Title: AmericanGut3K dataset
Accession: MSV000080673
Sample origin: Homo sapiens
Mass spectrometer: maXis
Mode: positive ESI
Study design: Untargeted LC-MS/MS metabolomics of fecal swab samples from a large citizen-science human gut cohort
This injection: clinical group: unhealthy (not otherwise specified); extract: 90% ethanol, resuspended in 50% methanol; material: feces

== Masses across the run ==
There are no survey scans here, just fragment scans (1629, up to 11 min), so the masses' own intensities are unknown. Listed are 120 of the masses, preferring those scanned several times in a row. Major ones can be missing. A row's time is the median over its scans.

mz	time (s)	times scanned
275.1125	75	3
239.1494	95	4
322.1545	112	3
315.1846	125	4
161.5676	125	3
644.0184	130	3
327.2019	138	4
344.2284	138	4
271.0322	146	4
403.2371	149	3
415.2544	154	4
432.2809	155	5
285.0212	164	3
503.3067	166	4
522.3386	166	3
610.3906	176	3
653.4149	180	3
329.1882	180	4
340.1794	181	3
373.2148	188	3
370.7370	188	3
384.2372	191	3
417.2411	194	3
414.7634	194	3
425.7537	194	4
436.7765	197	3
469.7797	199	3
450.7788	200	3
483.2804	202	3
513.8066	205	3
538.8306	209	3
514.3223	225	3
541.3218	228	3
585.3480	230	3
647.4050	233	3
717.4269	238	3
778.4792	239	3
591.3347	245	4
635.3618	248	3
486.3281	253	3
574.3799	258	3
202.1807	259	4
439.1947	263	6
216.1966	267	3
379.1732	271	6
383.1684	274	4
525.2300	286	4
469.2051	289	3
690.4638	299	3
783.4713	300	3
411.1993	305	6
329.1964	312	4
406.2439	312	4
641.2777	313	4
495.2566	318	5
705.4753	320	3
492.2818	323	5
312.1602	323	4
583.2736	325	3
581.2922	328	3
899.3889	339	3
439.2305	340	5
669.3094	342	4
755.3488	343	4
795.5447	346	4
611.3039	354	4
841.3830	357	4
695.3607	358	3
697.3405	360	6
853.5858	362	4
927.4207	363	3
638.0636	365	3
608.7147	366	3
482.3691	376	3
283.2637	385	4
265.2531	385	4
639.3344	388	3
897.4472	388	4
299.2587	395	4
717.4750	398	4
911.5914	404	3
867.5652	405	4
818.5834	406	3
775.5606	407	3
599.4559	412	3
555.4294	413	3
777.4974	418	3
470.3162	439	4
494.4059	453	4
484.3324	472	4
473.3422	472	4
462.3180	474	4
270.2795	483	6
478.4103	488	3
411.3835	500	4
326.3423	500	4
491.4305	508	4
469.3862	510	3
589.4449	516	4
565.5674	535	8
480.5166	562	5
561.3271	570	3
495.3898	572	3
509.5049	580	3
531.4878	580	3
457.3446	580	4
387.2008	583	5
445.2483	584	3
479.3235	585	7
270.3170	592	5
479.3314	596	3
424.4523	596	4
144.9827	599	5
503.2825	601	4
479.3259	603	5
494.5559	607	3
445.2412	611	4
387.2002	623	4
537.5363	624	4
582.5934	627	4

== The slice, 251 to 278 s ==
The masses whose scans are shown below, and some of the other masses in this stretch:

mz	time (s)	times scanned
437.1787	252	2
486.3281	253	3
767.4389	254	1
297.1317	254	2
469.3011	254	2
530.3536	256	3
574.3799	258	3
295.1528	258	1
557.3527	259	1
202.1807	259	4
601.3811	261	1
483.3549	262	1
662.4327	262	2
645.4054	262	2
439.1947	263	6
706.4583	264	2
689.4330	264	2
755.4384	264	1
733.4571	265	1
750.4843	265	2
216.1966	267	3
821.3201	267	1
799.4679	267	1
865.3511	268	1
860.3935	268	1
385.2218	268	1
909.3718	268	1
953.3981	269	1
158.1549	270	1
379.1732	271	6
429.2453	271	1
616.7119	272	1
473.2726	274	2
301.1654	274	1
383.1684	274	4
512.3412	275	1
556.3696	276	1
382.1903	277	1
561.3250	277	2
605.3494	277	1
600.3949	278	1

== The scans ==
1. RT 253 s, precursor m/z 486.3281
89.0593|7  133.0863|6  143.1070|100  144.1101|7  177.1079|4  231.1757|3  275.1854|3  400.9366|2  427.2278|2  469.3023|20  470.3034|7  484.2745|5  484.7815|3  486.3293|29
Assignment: Tentative composition C22H48NO10+. Another ion of the same compound would help confirm this. Confidence 0.78.
Peak formulas, by exact mass: 89.0593 C4H9O2+; 143.1070 C8H15O2+; 469.3023 C22H45O10+ loss of NH3; 486.3293 C22H48NO10+ precursor

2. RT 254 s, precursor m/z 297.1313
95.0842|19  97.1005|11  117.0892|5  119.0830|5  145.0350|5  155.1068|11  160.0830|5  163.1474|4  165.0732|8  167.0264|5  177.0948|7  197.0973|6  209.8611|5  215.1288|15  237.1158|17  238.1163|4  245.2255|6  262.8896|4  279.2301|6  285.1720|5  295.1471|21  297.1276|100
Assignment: By mass alone: 163.1474 C12H19+, 155.1068 C9H15O2+, 97.1005 C7H13+.

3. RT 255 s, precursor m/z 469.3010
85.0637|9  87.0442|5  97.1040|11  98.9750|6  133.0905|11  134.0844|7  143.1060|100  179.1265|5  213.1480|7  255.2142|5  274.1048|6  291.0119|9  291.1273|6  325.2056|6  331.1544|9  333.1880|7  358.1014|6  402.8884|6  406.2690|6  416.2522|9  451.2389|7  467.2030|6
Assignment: Tentative composition C22H45O10+. Confidence 0.60.
Chance of each structure for C22H44O10 [M+H]+: 0.07 CCC(C)(C)C(=O)OCCOCCOCCOCCOCCOCCOCCOCCO; 0.03 CCCCCC(=O)OCCOCCOCCOCCOCCOCCOCCOCCO; 0.90 not listed
Peak formulas, by exact mass: 85.0637 C5H9O+; 87.0442 C4H7O2+; 143.1060 C8H15O2+; 179.1265 C8H19O4+; 213.1480 C12H21O3+

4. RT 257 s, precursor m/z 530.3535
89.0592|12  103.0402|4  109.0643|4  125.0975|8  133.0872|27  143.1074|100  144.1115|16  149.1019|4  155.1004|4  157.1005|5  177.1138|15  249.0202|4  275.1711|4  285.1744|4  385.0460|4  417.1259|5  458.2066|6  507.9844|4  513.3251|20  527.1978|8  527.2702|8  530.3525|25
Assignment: Composition C24H52NO11+; not identified further. This scan alone may not settle the call.

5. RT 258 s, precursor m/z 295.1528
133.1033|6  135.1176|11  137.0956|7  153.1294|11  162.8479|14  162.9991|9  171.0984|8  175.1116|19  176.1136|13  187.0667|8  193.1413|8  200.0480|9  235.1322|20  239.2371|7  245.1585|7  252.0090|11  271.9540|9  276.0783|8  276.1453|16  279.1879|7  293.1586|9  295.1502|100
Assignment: Tentative composition C14H24NaO5+. This scan alone may not settle the call.

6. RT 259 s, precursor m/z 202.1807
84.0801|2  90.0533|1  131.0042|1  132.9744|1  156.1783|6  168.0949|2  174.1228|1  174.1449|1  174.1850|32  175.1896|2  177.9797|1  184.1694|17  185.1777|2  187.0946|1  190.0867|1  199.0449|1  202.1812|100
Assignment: C11H24NO2+; most likely C11H23NO2 as [M+H]+. No structure assigned. This scan alone may not settle the call. Confidence 0.80.
Peak formulas, by exact mass: 84.0801 C5H10N+ loss of C6H14O2; 174.1850 C10H24NO+ loss of CO; 184.1694 C11H22NO+ loss of H2O; 202.1812 C11H24NO2+ precursor

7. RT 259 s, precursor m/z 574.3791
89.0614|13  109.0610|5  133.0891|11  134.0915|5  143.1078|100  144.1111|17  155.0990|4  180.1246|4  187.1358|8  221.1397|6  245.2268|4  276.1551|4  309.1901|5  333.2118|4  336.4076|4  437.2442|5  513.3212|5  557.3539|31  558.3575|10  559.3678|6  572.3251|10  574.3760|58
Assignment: Composition C26H56NO12+; not identified further. This scan alone may not settle the call.

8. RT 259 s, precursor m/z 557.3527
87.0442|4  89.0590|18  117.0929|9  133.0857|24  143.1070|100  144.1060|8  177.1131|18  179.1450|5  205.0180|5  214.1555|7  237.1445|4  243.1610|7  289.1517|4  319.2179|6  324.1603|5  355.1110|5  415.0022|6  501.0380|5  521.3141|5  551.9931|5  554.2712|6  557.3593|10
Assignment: C26H53O12+; most likely C26H52O12 as [M+H]+. No structure assigned. Confidence 0.77.
Peak formulas, by exact mass: 87.0442 C4H7O2+; 89.0590 C4H9O2+; 143.1070 C8H15O2+

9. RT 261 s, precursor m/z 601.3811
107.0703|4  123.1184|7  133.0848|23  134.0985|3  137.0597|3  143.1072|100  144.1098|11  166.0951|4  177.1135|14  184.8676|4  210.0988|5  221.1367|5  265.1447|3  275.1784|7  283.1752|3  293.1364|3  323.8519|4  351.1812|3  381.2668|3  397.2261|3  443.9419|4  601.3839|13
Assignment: Tentative composition C28H57O13+. Confidence 0.62.
Chance of each structure for C28H56O13 [M+H]+: 0.14 CCC(C)(C)C(=O)OCCOCCOCCOCCOCCOCCOCCOCCOCCOCCOCCO; 0.86 not listed
Peak formulas, by exact mass: 143.1072 C8H15O2+; 221.1367 C10H21O5+; 275.1784 C21H23+; 601.3839 C28H57O13+ precursor

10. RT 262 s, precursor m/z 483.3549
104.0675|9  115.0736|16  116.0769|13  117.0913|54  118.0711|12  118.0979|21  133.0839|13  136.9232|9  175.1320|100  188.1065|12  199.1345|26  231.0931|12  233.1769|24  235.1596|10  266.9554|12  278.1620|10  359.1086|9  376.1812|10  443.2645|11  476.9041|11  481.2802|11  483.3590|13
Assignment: Likely PPG (8), CC(O)COC(C)COC(C)COC(C)COC(C)COC(C)COC(C)COC(C)CO (C24H50O9, [M+H]+).

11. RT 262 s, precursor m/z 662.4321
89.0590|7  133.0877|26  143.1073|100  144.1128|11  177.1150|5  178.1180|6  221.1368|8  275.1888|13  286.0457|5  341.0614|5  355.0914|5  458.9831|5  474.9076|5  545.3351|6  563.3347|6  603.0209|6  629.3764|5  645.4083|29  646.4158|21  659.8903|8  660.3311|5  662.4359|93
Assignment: By mass alone: 143.1073 C8H15O2+, 89.0590 C4H9O2+.

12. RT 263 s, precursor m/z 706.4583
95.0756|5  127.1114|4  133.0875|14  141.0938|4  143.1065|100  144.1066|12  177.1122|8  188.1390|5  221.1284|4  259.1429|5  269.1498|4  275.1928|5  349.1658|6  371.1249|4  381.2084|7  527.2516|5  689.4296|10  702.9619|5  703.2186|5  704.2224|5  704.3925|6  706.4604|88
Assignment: Tentative composition C32H68NO15+. Confidence 0.72.
Peak formulas, by exact mass: 127.1114 C8H15O+; 143.1065 C8H15O2+; 177.1122 C8H17O4+; 689.4296 C32H65O15+ loss of NH3; 706.4604 C32H68NO15+ precursor

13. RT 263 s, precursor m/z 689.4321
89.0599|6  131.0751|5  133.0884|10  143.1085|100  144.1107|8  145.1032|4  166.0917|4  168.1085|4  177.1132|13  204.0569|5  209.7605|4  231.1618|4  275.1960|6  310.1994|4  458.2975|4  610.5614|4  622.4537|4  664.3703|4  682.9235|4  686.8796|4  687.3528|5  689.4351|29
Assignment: Tentative composition C32H65O15+. Another ion of the same compound would help confirm this. Some main peaks are unassigned, so the spectrum may be mixed.

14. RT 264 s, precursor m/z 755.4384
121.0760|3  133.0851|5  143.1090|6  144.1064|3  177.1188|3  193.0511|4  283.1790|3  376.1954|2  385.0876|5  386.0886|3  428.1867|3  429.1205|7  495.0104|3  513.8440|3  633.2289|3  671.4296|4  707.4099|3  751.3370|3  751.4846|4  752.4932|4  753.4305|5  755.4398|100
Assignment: Tentative composition C34H68NaO16+. Another ion of the same compound would help confirm this.

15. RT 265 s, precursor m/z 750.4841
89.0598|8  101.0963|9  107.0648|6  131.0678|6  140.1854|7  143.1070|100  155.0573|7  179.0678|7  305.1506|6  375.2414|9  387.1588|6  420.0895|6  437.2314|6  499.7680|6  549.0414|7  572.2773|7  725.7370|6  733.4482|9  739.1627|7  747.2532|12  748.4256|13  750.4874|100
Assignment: C34H72NO16+; most likely C34H68O16 as [M+NH4]+. No structure assigned. This scan alone may not settle the call. Confidence 0.83.
Chance of each structure for C34H68O16 [M+NH4]+: 0.16 CCCCCC(=O)OCCOCCOCCOCCOCCOCCOCCOCCOCCOCCOCCOCCOCCOCCO (in silico); 0.84 not listed
Peak formulas, by exact mass: 89.0598 C4H9O2+; 101.0963 C6H13O+; 143.1070 C8H15O2+; 750.4874 C34H72NO16+ precursor

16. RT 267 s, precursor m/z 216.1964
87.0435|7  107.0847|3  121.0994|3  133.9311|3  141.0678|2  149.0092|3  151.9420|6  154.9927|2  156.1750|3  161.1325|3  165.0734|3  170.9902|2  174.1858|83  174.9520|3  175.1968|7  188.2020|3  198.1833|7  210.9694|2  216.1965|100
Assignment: C12H26NO2+; most likely C12H25NO2 as [M+H]+. No structure assigned. This scan alone may not settle the call. Confidence 0.90.
Peak formulas, by exact mass: 87.0435 C4H7O2+ loss of C8H19N; 174.1858 C10H24NO+ loss of C2H2O; 216.1965 C12H26NO2+ precursor

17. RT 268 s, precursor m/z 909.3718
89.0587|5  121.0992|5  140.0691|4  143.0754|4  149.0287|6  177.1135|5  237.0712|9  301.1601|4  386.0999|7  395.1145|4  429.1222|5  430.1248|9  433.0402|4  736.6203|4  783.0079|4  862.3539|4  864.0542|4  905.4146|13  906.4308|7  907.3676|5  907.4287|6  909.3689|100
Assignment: By mass alone: 89.0587 C4H9O2+. Commonly read as 89.0587 (polyethylene glycol unit), though other structures fit.

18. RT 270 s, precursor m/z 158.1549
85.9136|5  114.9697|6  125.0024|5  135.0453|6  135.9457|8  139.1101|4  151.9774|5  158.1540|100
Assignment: Tentative composition C9H20NO+. This scan alone may not settle the call.

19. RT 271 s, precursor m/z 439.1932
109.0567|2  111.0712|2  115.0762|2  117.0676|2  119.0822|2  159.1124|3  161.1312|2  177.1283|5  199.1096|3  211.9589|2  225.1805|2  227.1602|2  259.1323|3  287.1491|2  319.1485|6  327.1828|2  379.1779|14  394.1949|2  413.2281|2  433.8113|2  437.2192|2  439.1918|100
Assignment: Tentative composition C20H32NaO9+. This scan alone may not settle the call.

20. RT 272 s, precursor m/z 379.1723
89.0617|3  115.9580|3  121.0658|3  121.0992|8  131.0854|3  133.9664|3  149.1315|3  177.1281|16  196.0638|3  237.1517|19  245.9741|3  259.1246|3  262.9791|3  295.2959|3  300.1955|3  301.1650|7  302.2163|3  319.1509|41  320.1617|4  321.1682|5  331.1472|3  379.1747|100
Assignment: Tentative composition C18H28NaO7+. Confidence 0.60.
Peak formulas, by exact mass: 131.0854 C10H11+; 149.1315 C11H17+; 177.1281 C12H17O+; 301.1650 C15H25O6+ loss of C3H3NaO; 319.1509 C16H24NaO5+ loss of C2H4O2; 379.1747 C18H28NaO7+ precursor

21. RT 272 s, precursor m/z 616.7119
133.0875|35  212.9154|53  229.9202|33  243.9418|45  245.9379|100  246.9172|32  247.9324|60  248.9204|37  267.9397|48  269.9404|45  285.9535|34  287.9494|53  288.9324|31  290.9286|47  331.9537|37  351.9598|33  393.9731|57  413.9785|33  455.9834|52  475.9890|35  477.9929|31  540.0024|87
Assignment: Likely inorganic or metal-containing ion. Confidence 0.80.

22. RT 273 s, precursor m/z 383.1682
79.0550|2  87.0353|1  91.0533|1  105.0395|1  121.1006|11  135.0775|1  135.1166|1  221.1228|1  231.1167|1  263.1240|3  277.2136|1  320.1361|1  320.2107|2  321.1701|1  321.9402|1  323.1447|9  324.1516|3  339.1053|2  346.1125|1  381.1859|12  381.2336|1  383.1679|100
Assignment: C17H28NaO8+; most likely C17H28O8 as [M+Na]+. No structure assigned. Confidence 0.91. Likely class: Carboxylic acids and derivatives.
Peak formulas, by exact mass: 79.0550 C6H7+; 91.0533 C7H7+; 121.1006 C9H13+; 135.0775 C7H12NaO+; 135.1166 C10H15+; 263.1240 C13H20NaO4+ loss of C4H8O4; 323.1447 C15H24NaO6+ loss of C2H4O2; 339.1053 C14H20NaO8+ loss of C3H8; 383.1679 C17H28NaO8+ precursor

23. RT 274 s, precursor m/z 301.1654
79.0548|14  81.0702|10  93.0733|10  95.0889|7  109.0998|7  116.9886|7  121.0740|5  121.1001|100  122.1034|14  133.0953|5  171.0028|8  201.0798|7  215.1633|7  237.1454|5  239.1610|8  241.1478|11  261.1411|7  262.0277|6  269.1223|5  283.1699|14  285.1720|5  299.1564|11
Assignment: C15H25O6+; most likely C15H24O6 as [M+H]+. No structure assigned. This scan alone may not settle the call. Confidence 0.75.
Peak formulas, by exact mass: 79.0548 C6H7+; 81.0702 C6H9+; 121.1001 C9H13+ loss of C6H12O6; 215.1633 C12H23O3+ loss of C3H2O3

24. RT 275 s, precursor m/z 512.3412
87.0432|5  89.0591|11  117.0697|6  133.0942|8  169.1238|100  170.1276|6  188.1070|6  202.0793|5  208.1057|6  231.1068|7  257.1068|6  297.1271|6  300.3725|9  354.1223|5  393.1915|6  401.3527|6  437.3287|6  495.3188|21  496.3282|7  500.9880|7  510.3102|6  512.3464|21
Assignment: By mass alone: 117.0697 C9H9+, 89.0591 C4H9O2+, 87.0432 C4H7O2+.

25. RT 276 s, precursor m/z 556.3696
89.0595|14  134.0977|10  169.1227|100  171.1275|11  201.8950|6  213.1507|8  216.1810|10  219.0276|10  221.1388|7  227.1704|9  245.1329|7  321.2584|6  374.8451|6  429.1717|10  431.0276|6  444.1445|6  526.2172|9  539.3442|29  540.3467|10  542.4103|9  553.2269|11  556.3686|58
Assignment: Neutral losses: NH3 to 539.3442. By mass alone: 169.1227 C10H17O2+, 89.0595 C4H9O2+.

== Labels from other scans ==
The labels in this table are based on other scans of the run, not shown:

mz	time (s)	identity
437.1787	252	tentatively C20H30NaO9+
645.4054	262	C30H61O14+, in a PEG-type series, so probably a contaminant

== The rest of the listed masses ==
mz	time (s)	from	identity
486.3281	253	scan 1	tentatively C22H48NO10+
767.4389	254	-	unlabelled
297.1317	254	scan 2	unlabelled
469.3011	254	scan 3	tentatively C22H45O10+
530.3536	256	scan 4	probably C24H52NO11+
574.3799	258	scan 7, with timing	probably [M+NH4]+ of the molecule that gives 557.3527 (C26H52O12), in a PEG-type series, so probably a contaminant
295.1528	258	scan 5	tentatively C14H24NaO5+
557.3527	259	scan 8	probably C26H52O12 [M+H]+, in a PEG-type series, so probably a contaminant
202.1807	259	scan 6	probably C11H23NO2 [M+H]+
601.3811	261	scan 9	tentatively C28H57O13+, in a PEG-type series, so probably a contaminant
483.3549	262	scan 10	likely PPG (8), C24H50O9 [M+H]+, usually a lab contaminant
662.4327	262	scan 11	unlabelled
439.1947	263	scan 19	tentatively C20H32NaO9+
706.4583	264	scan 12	tentatively C32H68NO15+
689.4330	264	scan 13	tentatively C32H65O15+ (the spectrum may be mixed), in a PEG-type series, so probably a contaminant
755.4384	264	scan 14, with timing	probably [M+Na]+ of the molecule that gives 750.4843 (C34H68O16)
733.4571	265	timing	probably [M+H]+ of the molecule that gives 750.4843 (C34H68O16)
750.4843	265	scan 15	probably C34H68O16 [M+NH4]+
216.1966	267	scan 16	probably C12H25NO2 [M+H]+
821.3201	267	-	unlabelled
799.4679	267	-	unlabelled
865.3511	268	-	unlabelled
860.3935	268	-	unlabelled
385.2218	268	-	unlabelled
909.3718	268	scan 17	unlabelled
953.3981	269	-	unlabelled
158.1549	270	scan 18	tentatively C9H20NO+
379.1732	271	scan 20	tentatively C18H28NaO7+
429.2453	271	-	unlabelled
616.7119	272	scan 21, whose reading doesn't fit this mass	unlabelled
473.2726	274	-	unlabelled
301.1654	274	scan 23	probably C15H24O6 [M+H]+
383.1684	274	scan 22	probably C17H28O8 [M+Na]+
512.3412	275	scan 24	unlabelled
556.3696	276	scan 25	unlabelled
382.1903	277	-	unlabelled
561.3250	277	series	probably an ethoxylated polymer, in a series 44.026 Da apart in neutral mass
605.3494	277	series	probably an ethoxylated polymer, in a series 44.026 Da apart in neutral mass
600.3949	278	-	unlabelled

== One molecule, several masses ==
- At 259 s, 2 masses probably come from one molecule, C26H52O12, in a PEG-type series, so probably a contaminant: 557.3527 [M+H]+ and 574.3799 [M+NH4]+.
- At 265 s, 3 masses probably come from one molecule, C34H68O16: 750.4843 [M+NH4]+, 733.4571 [M+H]+ and 755.4384 [M+Na]+.